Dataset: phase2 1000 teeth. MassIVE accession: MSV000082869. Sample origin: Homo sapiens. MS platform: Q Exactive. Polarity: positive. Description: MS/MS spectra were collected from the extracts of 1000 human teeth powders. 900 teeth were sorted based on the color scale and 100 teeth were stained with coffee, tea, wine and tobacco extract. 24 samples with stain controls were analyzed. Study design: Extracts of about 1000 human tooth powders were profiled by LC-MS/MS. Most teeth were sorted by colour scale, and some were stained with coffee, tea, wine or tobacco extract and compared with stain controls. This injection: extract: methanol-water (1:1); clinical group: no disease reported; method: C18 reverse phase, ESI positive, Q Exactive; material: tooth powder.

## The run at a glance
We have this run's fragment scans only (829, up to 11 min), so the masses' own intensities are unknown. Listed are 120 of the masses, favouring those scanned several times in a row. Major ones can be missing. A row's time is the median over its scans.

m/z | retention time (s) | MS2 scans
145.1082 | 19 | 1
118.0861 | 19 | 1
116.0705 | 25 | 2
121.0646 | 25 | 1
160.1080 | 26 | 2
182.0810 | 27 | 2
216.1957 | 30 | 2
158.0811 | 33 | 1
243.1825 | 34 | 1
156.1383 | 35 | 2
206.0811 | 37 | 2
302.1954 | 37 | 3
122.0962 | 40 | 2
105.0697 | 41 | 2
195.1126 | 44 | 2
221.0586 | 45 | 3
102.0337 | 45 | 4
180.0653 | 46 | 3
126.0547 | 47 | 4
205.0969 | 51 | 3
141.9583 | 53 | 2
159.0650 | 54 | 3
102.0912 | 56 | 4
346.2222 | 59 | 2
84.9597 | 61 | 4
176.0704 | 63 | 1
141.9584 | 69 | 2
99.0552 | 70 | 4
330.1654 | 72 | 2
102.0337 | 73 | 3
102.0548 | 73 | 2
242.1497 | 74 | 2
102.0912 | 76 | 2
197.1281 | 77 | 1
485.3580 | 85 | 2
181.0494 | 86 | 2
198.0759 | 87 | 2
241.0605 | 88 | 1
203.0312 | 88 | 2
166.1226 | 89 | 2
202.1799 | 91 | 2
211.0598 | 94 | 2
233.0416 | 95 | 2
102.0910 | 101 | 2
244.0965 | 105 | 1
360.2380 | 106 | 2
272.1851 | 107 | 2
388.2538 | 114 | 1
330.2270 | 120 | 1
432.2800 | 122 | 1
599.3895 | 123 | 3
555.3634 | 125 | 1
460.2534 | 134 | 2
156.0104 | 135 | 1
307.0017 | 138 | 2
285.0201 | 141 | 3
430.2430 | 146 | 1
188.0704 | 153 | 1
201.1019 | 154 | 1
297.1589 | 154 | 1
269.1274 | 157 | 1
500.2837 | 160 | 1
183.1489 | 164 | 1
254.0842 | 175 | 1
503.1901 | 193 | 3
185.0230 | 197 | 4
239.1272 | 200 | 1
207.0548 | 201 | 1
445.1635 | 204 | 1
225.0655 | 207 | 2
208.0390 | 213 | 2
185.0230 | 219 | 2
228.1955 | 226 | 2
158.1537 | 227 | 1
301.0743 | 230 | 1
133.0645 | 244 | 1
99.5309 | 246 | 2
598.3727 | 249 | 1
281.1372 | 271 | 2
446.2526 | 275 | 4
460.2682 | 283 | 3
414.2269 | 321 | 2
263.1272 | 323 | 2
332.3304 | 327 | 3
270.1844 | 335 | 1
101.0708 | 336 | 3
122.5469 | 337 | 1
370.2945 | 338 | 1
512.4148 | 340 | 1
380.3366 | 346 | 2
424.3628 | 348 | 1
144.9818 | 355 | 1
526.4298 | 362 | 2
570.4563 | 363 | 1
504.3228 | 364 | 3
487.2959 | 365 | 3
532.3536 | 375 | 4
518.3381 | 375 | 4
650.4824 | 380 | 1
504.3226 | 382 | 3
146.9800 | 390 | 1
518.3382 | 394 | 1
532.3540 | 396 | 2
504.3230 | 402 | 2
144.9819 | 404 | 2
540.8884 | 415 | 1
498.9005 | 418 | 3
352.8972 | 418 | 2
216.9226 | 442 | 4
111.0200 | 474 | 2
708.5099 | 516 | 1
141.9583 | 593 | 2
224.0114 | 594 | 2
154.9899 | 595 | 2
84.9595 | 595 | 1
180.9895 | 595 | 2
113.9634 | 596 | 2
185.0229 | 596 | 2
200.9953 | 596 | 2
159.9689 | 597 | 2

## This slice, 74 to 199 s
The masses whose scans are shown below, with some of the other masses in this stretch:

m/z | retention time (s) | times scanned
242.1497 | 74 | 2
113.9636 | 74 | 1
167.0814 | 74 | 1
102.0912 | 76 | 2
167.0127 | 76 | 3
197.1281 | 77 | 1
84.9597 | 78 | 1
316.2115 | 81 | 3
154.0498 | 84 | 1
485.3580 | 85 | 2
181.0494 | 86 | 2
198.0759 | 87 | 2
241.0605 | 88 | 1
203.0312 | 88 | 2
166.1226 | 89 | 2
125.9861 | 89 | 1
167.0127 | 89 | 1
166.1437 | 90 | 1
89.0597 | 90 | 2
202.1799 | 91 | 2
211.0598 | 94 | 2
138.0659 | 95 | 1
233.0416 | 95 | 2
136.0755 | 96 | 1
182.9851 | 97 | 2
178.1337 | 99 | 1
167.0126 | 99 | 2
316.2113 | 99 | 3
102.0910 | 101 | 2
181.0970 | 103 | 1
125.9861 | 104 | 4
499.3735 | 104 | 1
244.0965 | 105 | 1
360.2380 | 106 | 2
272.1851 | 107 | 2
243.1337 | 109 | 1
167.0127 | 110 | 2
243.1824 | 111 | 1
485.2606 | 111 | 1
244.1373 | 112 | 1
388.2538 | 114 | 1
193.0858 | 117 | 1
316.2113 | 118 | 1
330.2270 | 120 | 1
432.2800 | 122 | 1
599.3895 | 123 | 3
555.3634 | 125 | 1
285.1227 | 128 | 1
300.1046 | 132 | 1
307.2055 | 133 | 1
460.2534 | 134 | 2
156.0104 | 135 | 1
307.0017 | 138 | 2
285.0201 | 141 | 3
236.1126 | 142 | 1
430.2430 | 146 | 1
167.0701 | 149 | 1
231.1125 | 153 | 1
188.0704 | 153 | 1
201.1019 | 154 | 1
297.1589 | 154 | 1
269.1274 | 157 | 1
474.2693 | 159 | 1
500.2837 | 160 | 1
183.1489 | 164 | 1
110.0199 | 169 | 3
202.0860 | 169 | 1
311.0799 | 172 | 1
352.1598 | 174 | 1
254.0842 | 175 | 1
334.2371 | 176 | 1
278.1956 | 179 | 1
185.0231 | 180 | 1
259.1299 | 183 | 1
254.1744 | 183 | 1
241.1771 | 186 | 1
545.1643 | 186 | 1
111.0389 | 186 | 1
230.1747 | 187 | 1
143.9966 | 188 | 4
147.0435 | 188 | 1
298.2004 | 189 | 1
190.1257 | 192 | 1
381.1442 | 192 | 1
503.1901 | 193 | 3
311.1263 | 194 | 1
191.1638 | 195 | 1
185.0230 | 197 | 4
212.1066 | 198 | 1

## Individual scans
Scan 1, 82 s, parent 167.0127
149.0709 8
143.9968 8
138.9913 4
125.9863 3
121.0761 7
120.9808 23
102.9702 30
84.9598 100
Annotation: Reads as inorganic or metal-containing ion. Confidence 0.80.

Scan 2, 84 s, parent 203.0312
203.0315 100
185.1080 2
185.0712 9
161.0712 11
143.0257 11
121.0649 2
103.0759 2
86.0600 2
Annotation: The ion is C9H8NaO4+. This ion alone may not settle the call.

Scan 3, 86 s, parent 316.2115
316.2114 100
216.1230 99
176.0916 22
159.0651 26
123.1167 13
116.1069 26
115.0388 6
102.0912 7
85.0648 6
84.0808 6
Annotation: Tentatively COC(=O)CCC(=O)OCCN1C(C)(C)CC(O)CC1(C)C (C16H29NO5, [M+H]+). Confidence 0.67.
Ranked candidates for C16H29NO5 [M+H]+: 67% COC(=O)CCC(=O)OCCN1C(C)(C)CC(O)CC1(C)C; 7% C=C(CC(=O)OC)OOCCN1C(C)(C)CC(O)CC1(C)C; 3% COC(=O)CCC(=O)OCCN1C(C)(C)CCC(O)C1(C)C; 23% something else
Fragment ions: 84.0808 C5H10N+; 85.0648 C5H9O+; 102.0912 C5H12NO+; 115.0388 C5H7O3+; 116.1069 C6H14NO+; 123.1167 C9H15+ (C7H15NO5 lost); 159.0651 C7H11O4+ (C9H19NO lost); 176.0916 C7H14NO4+ (C9H16O lost); 216.1230 C10H18NO4+ (C6H12O lost); 316.2114 C16H30NO5+ (precursor)

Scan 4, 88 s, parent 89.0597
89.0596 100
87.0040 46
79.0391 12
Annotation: The ion is C4H9O2+. This scan alone may not settle the call.

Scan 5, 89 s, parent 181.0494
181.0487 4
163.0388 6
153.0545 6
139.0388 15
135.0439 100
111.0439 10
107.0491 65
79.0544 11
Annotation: The ion is C9H9O4+. Confidence 1.00.
Fragment ions: 79.0544 C6H7+ (C3H2O4 lost); 107.0491 C7H7O+ (C2H2O3 lost); 111.0439 C6H7O2+ (C3H2O2 lost); 135.0439 C8H7O2+ (CH2O2 lost); 139.0388 C7H7O3+ (C2H2O lost); 153.0545 C8H9O3+ (CO lost); 163.0388 C9H7O3+ (H2O lost); 181.0487 C9H9O4+ (precursor)

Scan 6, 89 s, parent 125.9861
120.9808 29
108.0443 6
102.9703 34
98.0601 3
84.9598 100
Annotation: Reads as calcium adduct ion (CaC3H4NO2+). Confidence 0.65.

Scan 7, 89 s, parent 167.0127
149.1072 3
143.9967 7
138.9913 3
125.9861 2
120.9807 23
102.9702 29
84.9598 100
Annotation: Reads as inorganic or metal-containing ion. Confidence 0.80.

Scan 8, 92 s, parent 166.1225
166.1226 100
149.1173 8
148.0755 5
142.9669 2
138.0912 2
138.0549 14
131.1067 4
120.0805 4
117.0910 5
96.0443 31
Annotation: Tentative composition C10H16NO+.

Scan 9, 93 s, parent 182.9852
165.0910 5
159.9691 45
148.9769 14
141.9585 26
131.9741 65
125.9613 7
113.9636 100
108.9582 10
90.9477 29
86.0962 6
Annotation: Reads as inorganic or metal-containing ion. Confidence 0.80.

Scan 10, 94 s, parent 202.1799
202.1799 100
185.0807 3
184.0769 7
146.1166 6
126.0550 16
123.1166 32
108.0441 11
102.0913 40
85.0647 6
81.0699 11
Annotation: [M+H]+ of C11H23NO2, probably 4-Hydroxy-1-(2-hydroxyethyl)-2,2,6,6-tetramethylpiperidine, CC1(C)CC(O)CC(C)(C)N1CCO. Confidence 0.76.
Ranked candidates for C11H23NO2 [M+H]+: 76% 4-Hydroxy-1-(2-hydroxyethyl)-2,2,6,6-tetramethylpiperidine, CC1(C)CC(O)CC(C)(C)N1CCO; 5% 1-(1-hydroxyethyl)-2,2,6,6-tetramethylpiperidin-4-ol, CC(O)N1C(C)(C)CC(O)CC1(C)C; 19% something else
Fragment ions: 81.0699 C6H9+; 85.0647 C5H9O+ (C6H15NO lost); 102.0913 C5H12NO+ (C6H12O lost); 123.1166 C9H15+; 146.1166 C7H16NO2+ (C4H8 lost); 202.1799 C11H24NO2+ (precursor)

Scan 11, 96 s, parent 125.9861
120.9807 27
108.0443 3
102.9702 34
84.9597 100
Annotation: Reads as calcium adduct ion (CaC3H4NO2+). Confidence 0.65.

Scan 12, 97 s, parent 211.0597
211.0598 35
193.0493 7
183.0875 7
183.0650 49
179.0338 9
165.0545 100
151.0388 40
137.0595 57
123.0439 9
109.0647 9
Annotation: C10H11O5+; most likely C10H10O5 as [M+H]+. No structure assigned. Confidence 0.85.
Fragment ions: 109.0647 C7H9O+ (C3H2O4 lost); 123.0439 C7H7O2+ (C3H4O3 lost); 137.0595 C8H9O2+ (C2H2O3 lost); 151.0388 C8H7O3+ (C2H4O2 lost); 165.0545 C9H9O3+ (CH2O2 lost); 179.0338 C9H7O4+ (CH4O lost); 183.0650 C9H11O4+ (CO lost); 193.0493 C10H9O4+ (H2O lost); 211.0598 C10H11O5+ (precursor)

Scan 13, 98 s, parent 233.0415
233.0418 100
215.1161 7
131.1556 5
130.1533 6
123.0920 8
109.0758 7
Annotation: Appears at about the same time as scan 12, and together they fit one molecule, C10H10O5, as [M+H]+ there and [M+Na]+ here. Without that clue: Tentative composition C5H14O8P+. This scan alone may not settle the call.

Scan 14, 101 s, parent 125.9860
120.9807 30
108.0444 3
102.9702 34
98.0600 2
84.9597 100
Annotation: Reads as calcium adduct ion (CaC3H4NO2+). Confidence 0.65.

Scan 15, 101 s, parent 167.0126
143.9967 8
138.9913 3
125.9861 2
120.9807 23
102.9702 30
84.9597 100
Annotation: Reads as inorganic or metal-containing ion. Confidence 0.80.

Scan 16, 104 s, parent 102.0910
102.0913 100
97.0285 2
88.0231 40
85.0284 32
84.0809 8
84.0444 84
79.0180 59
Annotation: The ion is C5H12NO+.

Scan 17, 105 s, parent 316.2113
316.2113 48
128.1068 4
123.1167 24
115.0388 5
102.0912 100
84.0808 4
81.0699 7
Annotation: C16H30NO5+; most likely C16H29NO5 as [M+H]+. No structure assigned. Confidence 0.91. Class: Fatty Acyls.
Ranked candidates for C16H29NO5 [M+H]+: 11% COC(=O)CCC(=O)OCCN1C(C)(C)CC(O)CC1(C)C; 3% CC1(C)CC(OC(=O)CCCC(=O)O)CC(C)(C)N1CCO (in silico); 3% COC(=O)CCC(=O)OC1CC(C)(C)N(CCO)C(C)(C)C1 (in silico); 83% something else
Fragment ions: 81.0699 C6H9+; 84.0808 C5H10N+; 102.0912 C5H12NO+; 115.0388 C5H7O3+; 123.1167 C9H15+ (C7H15NO5 lost); 128.1068 C7H14NO+ (C9H16O4 lost); 316.2113 C16H30NO5+ (precursor)

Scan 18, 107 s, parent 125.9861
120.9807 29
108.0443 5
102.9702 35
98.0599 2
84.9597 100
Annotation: Reads as calcium adduct ion (CaC3H4NO2+). Confidence 0.65.

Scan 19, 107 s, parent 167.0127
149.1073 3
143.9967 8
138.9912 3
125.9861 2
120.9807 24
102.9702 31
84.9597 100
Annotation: Reads as inorganic or metal-containing ion. Confidence 0.80.

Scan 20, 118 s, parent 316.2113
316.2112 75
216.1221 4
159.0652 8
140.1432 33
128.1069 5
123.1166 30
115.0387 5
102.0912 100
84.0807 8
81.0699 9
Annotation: C16H30NO5+; most likely C16H29NO5 as [M+H]+. No structure assigned. Confidence 0.99. Class: Fatty Acyls.
Ranked candidates for C16H29NO5 [M+H]+: 50% COC(=O)CCC(=O)OCCN1C(C)(C)CC(O)CC1(C)C; 6% C=C(CC(=O)OC)OOCCN1C(C)(C)CC(O)CC1(C)C; 44% something else
Fragment ions: 81.0699 C6H9+; 84.0807 C5H10N+; 102.0912 C5H12NO+; 115.0387 C5H7O3+; 123.1166 C9H15+ (C7H15NO5 lost); 128.1069 C7H14NO+ (C9H16O4 lost); 140.1432 C9H18N+ (C7H12O5 lost); 159.0652 C7H11O4+ (C9H19NO lost); 216.1221 C10H18NO4+ (C6H12O lost); 316.2112 C16H30NO5+ (precursor)

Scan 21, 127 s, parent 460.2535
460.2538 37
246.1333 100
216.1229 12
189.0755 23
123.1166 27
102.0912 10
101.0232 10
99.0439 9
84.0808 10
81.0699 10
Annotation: Tentative composition C22H38NO9+. Confidence 0.87.
Fragment ions: 81.0699 C6H9+; 84.0808 C5H10N+; 99.0439 C5H7O2+; 101.0232 C4H5O3+; 102.0912 C5H12NO+; 123.1166 C9H15+; 189.0755 C8H13O5+; 216.1229 C10H18NO4+; 246.1333 C11H20NO5+; 460.2538 C22H38NO9+ (precursor)

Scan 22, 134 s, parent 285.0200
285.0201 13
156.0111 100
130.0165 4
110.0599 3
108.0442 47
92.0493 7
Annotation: Putatively Sulfachloropyridazine (C10H9ClN4O2S, [M+H]+): Nc1ccc(S(=O)(=O)Nc2ccc(Cl)nn2)cc1. (Benzenoids > Benzene and substituted derivatives).
Fragment ions: 92.0493 C6H6N+ (*c1ccc(N)cc1); 108.0442 C6H6NO+ (C4H4ClN3OS lost); 110.0599 C6H8NO+ (C4H2ClN3OS lost); 130.0165 C4H5ClN3+ (*Nc1ccc(Cl)nn1); 156.0111 C6H6NO2S+ (*S(=O)(=O)c1ccc(N)cc1); 285.0201 C10H10ClN4O2S+ (precursor)

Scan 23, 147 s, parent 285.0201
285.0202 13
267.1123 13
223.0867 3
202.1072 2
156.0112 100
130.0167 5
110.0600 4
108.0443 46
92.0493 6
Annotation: C10H9ClN4O2S, seen as [M+H]+. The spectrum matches Sulfachloropyridazine, Nc1ccc(S(=O)(=O)Nc2ccc(Cl)nn2)cc1 (MSI level 2). (Benzene and substituted derivatives).
Fragment ions: 92.0493 C6H6N+ (*c1ccc(N)cc1); 108.0443 C6H6NO+ (C4H4ClN3OS lost); 110.0600 C6H8NO+ (C4H2ClN3OS lost); 130.0167 C4H5ClN3+ (*Nc1ccc(Cl)nn1); 156.0112 C6H6NO2S+ (*S(=O)(=O)c1ccc(N)cc1); 285.0202 C10H10ClN4O2S+ (precursor)

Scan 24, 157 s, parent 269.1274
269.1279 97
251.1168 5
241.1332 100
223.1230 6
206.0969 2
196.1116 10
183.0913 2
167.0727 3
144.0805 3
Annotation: C16H17N2O2+; most likely C16H16N2O2 as [M+H]+. No structure assigned. Confidence 0.96.
Ranked candidates for C16H16N2O2 [M+H]+: 35% 1-butyl-9H-pyrido[3,4-b]indole-3-carboxylic acid, CCCCc1nc(C(=O)O)cc2c1[nH]c1ccccc12; 12% CC(C)Cc1nc(C(=O)O)cc2c1[nH]c1ccccc12 (in silico); 53% something else
Fragment ions: 196.1116 C14H14N+ (C2H3NO2 lost); 223.1230 C15H15N2+ (CH2O2 lost); 241.1332 C15H17N2O+ (CO lost); 251.1168 C16H15N2O+ (H2O lost); 269.1279 C16H17N2O2+ (precursor)

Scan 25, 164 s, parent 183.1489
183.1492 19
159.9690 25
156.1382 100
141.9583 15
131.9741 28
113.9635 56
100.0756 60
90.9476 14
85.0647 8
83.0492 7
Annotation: C10H19N2O+; most likely C10H18N2O as [M+H]+. No structure assigned. This scan alone may not settle the call. Confidence 0.89.
Fragment ions: 83.0492 C5H7O+ (C5H12N2 lost); 85.0647 C5H9O+ (C5H10N2 lost); 100.0756 C5H10NO+ (C5H9N lost); 156.1382 C9H18NO+ (HCN lost); 183.1492 C10H19N2O+ (precursor)

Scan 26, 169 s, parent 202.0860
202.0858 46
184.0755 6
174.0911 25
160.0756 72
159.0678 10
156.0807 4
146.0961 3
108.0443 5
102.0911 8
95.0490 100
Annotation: The ion is C12H12NO2+. Confidence 0.99.
Fragment ions: 95.0490 C6H7O+ (C6H5NO lost); 108.0443 C6H6NO+ (C6H6O lost); 159.0678 C10H9NO+•; 160.0756 C10H10NO+ (C2H2O lost); 174.0911 C11H12NO+ (CO lost); 184.0755 C12H10NO+ (H2O lost); 202.0858 C12H12NO2+ (precursor)

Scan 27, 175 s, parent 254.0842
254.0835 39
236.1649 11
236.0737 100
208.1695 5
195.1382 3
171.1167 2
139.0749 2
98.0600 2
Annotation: Tentative composition C12H16NO3S+. This ion alone may not settle the call. Confidence 0.58.
Fragment ions: 236.0737 C12H14NO2S+ (H2O lost); 254.0835 C12H16NO3S+ (precursor)

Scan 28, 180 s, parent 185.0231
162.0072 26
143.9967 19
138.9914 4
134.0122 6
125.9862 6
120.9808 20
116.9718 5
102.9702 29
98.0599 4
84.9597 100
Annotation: Reads as calcium adduct ion (CaC5H9N2O3+). Confidence 0.93.

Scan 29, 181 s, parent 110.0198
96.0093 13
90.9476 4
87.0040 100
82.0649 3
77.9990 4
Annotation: Reads as inorganic or metal-containing ion. Confidence 0.92.

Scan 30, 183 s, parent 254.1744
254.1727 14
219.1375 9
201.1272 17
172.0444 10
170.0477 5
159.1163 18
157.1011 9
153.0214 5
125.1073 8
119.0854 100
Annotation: C14H24NO3+; most likely C14H20O3 as [M+NH4]+. No structure assigned. Confidence 0.73.
Fragment ions: 119.0854 C9H11+ (C5H13NO3 lost); 157.1011 C12H13+; 159.1163 C12H15+; 201.1272 C14H17O+ (2 H2O + NH3 lost); 219.1375 C14H19O2+ (H2O + NH3 lost); 254.1727 C14H24NO3+ (precursor)

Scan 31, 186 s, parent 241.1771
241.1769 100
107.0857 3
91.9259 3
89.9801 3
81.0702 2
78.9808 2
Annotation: Tentative composition C12H26NaO3+.

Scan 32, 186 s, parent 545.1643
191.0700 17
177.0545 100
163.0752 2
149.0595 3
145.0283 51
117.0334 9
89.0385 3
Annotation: C27H29O12+; most likely C27H28O12 as [M+H]+. No structure assigned. Confidence 1.00. Class: Organooxygen compounds.
Ranked candidates for C27H28O12 [M+H]+: 22% COc1ccc(C=CC(=O)OC2CC(O)(C(=O)O)CC(O)C2OC(=O)C=Cc2ccc(O)c(OC)c2)cc1O; 6% 4,5-Diferuloylquinic acid, COc1cc(C=CC(=O)OC2CC(O)(C(=O)O)CC(O)C2OC(=O)C=Cc2ccc(O)c(OC)c2)ccc1O; 3% 3,5-Diferuloylquinic acid, COc1cc(C=CC(=O)OC2CC(O)(C(=O)O)CC(OC(=O)C=Cc3ccc(O)c(OC)c3)C2O)ccc1O; 69% something else
Fragment ions: 117.0334 C8H5O+; 145.0283 C9H5O2+; 177.0545 C10H9O3+; 191.0700 C11H11O3+

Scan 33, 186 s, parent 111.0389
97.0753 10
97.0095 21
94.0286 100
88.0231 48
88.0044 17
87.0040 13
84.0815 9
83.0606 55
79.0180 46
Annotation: Formula: undetermined. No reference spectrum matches.

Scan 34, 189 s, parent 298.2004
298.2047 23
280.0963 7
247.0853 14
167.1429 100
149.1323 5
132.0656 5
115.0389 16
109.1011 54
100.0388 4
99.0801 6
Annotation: Tentative composition C16H28NO4+. Confidence 0.85.
Fragment ions: 99.0801 C6H11O+ (C10H17NO3 lost); 109.1011 C8H13+ (C8H15NO4 lost); 115.0389 C5H7O3+ (C11H21NO lost); 132.0656 C5H10NO3+ (C11H18O lost); 149.1323 C11H17+ (C5H11NO4 lost); 167.1429 C11H19O+ (C5H9NO3 lost)

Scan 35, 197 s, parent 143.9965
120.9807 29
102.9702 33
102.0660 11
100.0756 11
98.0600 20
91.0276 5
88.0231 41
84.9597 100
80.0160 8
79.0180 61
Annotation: Reads as calcium adduct ion (CaC3H6NO3+). Confidence 0.58.

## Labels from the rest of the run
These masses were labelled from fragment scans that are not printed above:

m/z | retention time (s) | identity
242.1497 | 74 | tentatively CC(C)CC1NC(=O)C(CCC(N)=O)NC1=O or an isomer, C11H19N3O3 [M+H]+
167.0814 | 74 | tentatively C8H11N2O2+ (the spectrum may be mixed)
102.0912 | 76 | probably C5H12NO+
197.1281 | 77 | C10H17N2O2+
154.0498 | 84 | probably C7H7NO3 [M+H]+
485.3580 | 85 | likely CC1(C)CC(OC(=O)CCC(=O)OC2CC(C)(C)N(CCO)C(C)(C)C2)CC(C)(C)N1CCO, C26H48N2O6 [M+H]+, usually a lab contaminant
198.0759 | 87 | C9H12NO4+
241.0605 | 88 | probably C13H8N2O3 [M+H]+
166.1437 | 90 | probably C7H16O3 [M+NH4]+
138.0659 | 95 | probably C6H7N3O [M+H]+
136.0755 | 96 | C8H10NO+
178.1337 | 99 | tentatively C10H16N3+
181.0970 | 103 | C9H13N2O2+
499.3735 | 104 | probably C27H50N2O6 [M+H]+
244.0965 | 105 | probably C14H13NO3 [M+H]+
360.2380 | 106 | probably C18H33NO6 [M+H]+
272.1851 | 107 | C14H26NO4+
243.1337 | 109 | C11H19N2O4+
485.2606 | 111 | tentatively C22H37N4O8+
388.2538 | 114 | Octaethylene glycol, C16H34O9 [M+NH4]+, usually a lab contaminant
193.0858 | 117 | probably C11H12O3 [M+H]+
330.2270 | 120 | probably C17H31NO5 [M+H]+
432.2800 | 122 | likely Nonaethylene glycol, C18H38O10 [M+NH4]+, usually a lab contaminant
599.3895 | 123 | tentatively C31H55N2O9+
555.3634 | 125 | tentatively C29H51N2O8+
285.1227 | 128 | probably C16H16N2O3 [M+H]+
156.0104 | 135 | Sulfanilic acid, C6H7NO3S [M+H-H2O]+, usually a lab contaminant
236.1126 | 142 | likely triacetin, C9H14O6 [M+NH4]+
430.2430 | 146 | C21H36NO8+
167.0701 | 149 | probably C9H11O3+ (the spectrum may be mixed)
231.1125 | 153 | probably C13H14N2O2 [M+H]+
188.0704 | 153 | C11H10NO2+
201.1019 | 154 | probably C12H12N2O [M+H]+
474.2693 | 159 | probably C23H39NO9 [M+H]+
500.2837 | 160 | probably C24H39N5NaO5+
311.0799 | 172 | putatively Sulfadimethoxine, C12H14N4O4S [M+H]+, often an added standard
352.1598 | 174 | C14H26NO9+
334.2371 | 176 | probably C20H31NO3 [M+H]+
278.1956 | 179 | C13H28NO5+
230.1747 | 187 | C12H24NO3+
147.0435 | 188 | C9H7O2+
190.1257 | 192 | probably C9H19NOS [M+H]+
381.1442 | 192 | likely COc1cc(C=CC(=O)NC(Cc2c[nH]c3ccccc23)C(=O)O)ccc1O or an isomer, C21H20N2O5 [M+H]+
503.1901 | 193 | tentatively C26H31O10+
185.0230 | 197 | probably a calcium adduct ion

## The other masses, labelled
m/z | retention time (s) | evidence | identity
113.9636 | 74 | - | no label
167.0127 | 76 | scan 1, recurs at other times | probably an inorganic or metal-containing ion (perhaps background, or a peak's tail)
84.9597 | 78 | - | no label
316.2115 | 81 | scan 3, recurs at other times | tentatively COC(=O)CCC(=O)OCCN1C(C)(C)CC(O)CC1(C)C, C16H29NO5 [M+H]+, usually a lab contaminant (perhaps background, or a peak's tail)
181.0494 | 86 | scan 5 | C9H9O4+
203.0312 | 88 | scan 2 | probably C9H8NaO4+
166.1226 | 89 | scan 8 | tentatively C10H16NO+
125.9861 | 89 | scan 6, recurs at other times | probably a calcium adduct ion (perhaps background, or a peak's tail)
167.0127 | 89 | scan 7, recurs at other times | probably an inorganic or metal-containing ion (perhaps background, or a peak's tail)
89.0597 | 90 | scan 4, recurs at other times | probably C4H9O2+ (perhaps background, or a peak's tail)
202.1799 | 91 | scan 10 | likely 4-Hydroxy-1-(2-hydroxyethyl)-2,2,6,6-tetramethylpiperidine, C11H23NO2 [M+H]+, usually a lab contaminant
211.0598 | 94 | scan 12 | probably C10H10O5 [M+H]+
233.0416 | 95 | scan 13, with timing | tentatively C5H14O8P+, though it may just be [M+Na]+ of the molecule that gives 211.0598 (C10H10O5)
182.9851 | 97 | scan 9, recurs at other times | probably an inorganic or metal-containing ion (perhaps background, or a peak's tail)
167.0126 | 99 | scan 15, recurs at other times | probably an inorganic or metal-containing ion (perhaps background, or a peak's tail)
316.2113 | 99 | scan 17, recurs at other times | probably C16H29NO5 [M+H]+ (perhaps background, or a peak's tail)
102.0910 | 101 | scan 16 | probably C5H12NO+
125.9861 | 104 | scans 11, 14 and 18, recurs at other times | probably a calcium adduct ion (perhaps background, or a peak's tail)
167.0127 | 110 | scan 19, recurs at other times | probably an inorganic or metal-containing ion (perhaps background, or a peak's tail)
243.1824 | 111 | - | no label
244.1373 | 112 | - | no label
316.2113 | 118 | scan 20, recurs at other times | probably C16H29NO5 [M+H]+ (perhaps background, or a peak's tail)
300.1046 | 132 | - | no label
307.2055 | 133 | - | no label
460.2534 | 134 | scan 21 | tentatively C22H38NO9+
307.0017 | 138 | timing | probably [M+Na]+ of the molecule that gives 285.0201 (putatively Sulfachloropyridazine), often an added standard
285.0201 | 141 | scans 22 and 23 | putatively Sulfachloropyridazine, C10H9ClN4O2S [M+H]+, often an added standard
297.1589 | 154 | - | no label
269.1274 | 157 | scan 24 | probably C16H16N2O2 [M+H]+
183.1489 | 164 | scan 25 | probably C10H18N2O [M+H]+
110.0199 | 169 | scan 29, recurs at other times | probably an inorganic or metal-containing ion (perhaps background, or a peak's tail)
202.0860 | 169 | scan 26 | C12H12NO2+
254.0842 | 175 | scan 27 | tentatively C12H16NO3S+
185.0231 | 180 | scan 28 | probably a calcium adduct ion
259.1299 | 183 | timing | probably [M+Na]+ of the molecule that gives 254.1744 (C14H20O3)
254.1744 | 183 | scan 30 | probably C14H20O3 [M+NH4]+
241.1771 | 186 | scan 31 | tentatively C12H26NaO3+
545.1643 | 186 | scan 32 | probably C27H28O12 [M+H]+
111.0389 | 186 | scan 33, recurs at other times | no label (perhaps background, or a peak's tail)
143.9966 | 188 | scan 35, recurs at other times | probably a calcium adduct ion (perhaps background, or a peak's tail)
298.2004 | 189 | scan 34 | tentatively C16H28NO4+
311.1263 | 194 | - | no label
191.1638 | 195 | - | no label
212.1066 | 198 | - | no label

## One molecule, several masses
- At 141 s, 2 masses probably come from one molecule, putatively Sulfachloropyridazine (C10H9ClN4O2S), often an added standard: 285.0201 [M+H]+ and 307.0017 [M+Na]+.
- At 183 s, 2 masses probably come from one molecule, C14H20O3: 254.1744 [M+NH4]+ and 259.1299 [M+Na]+.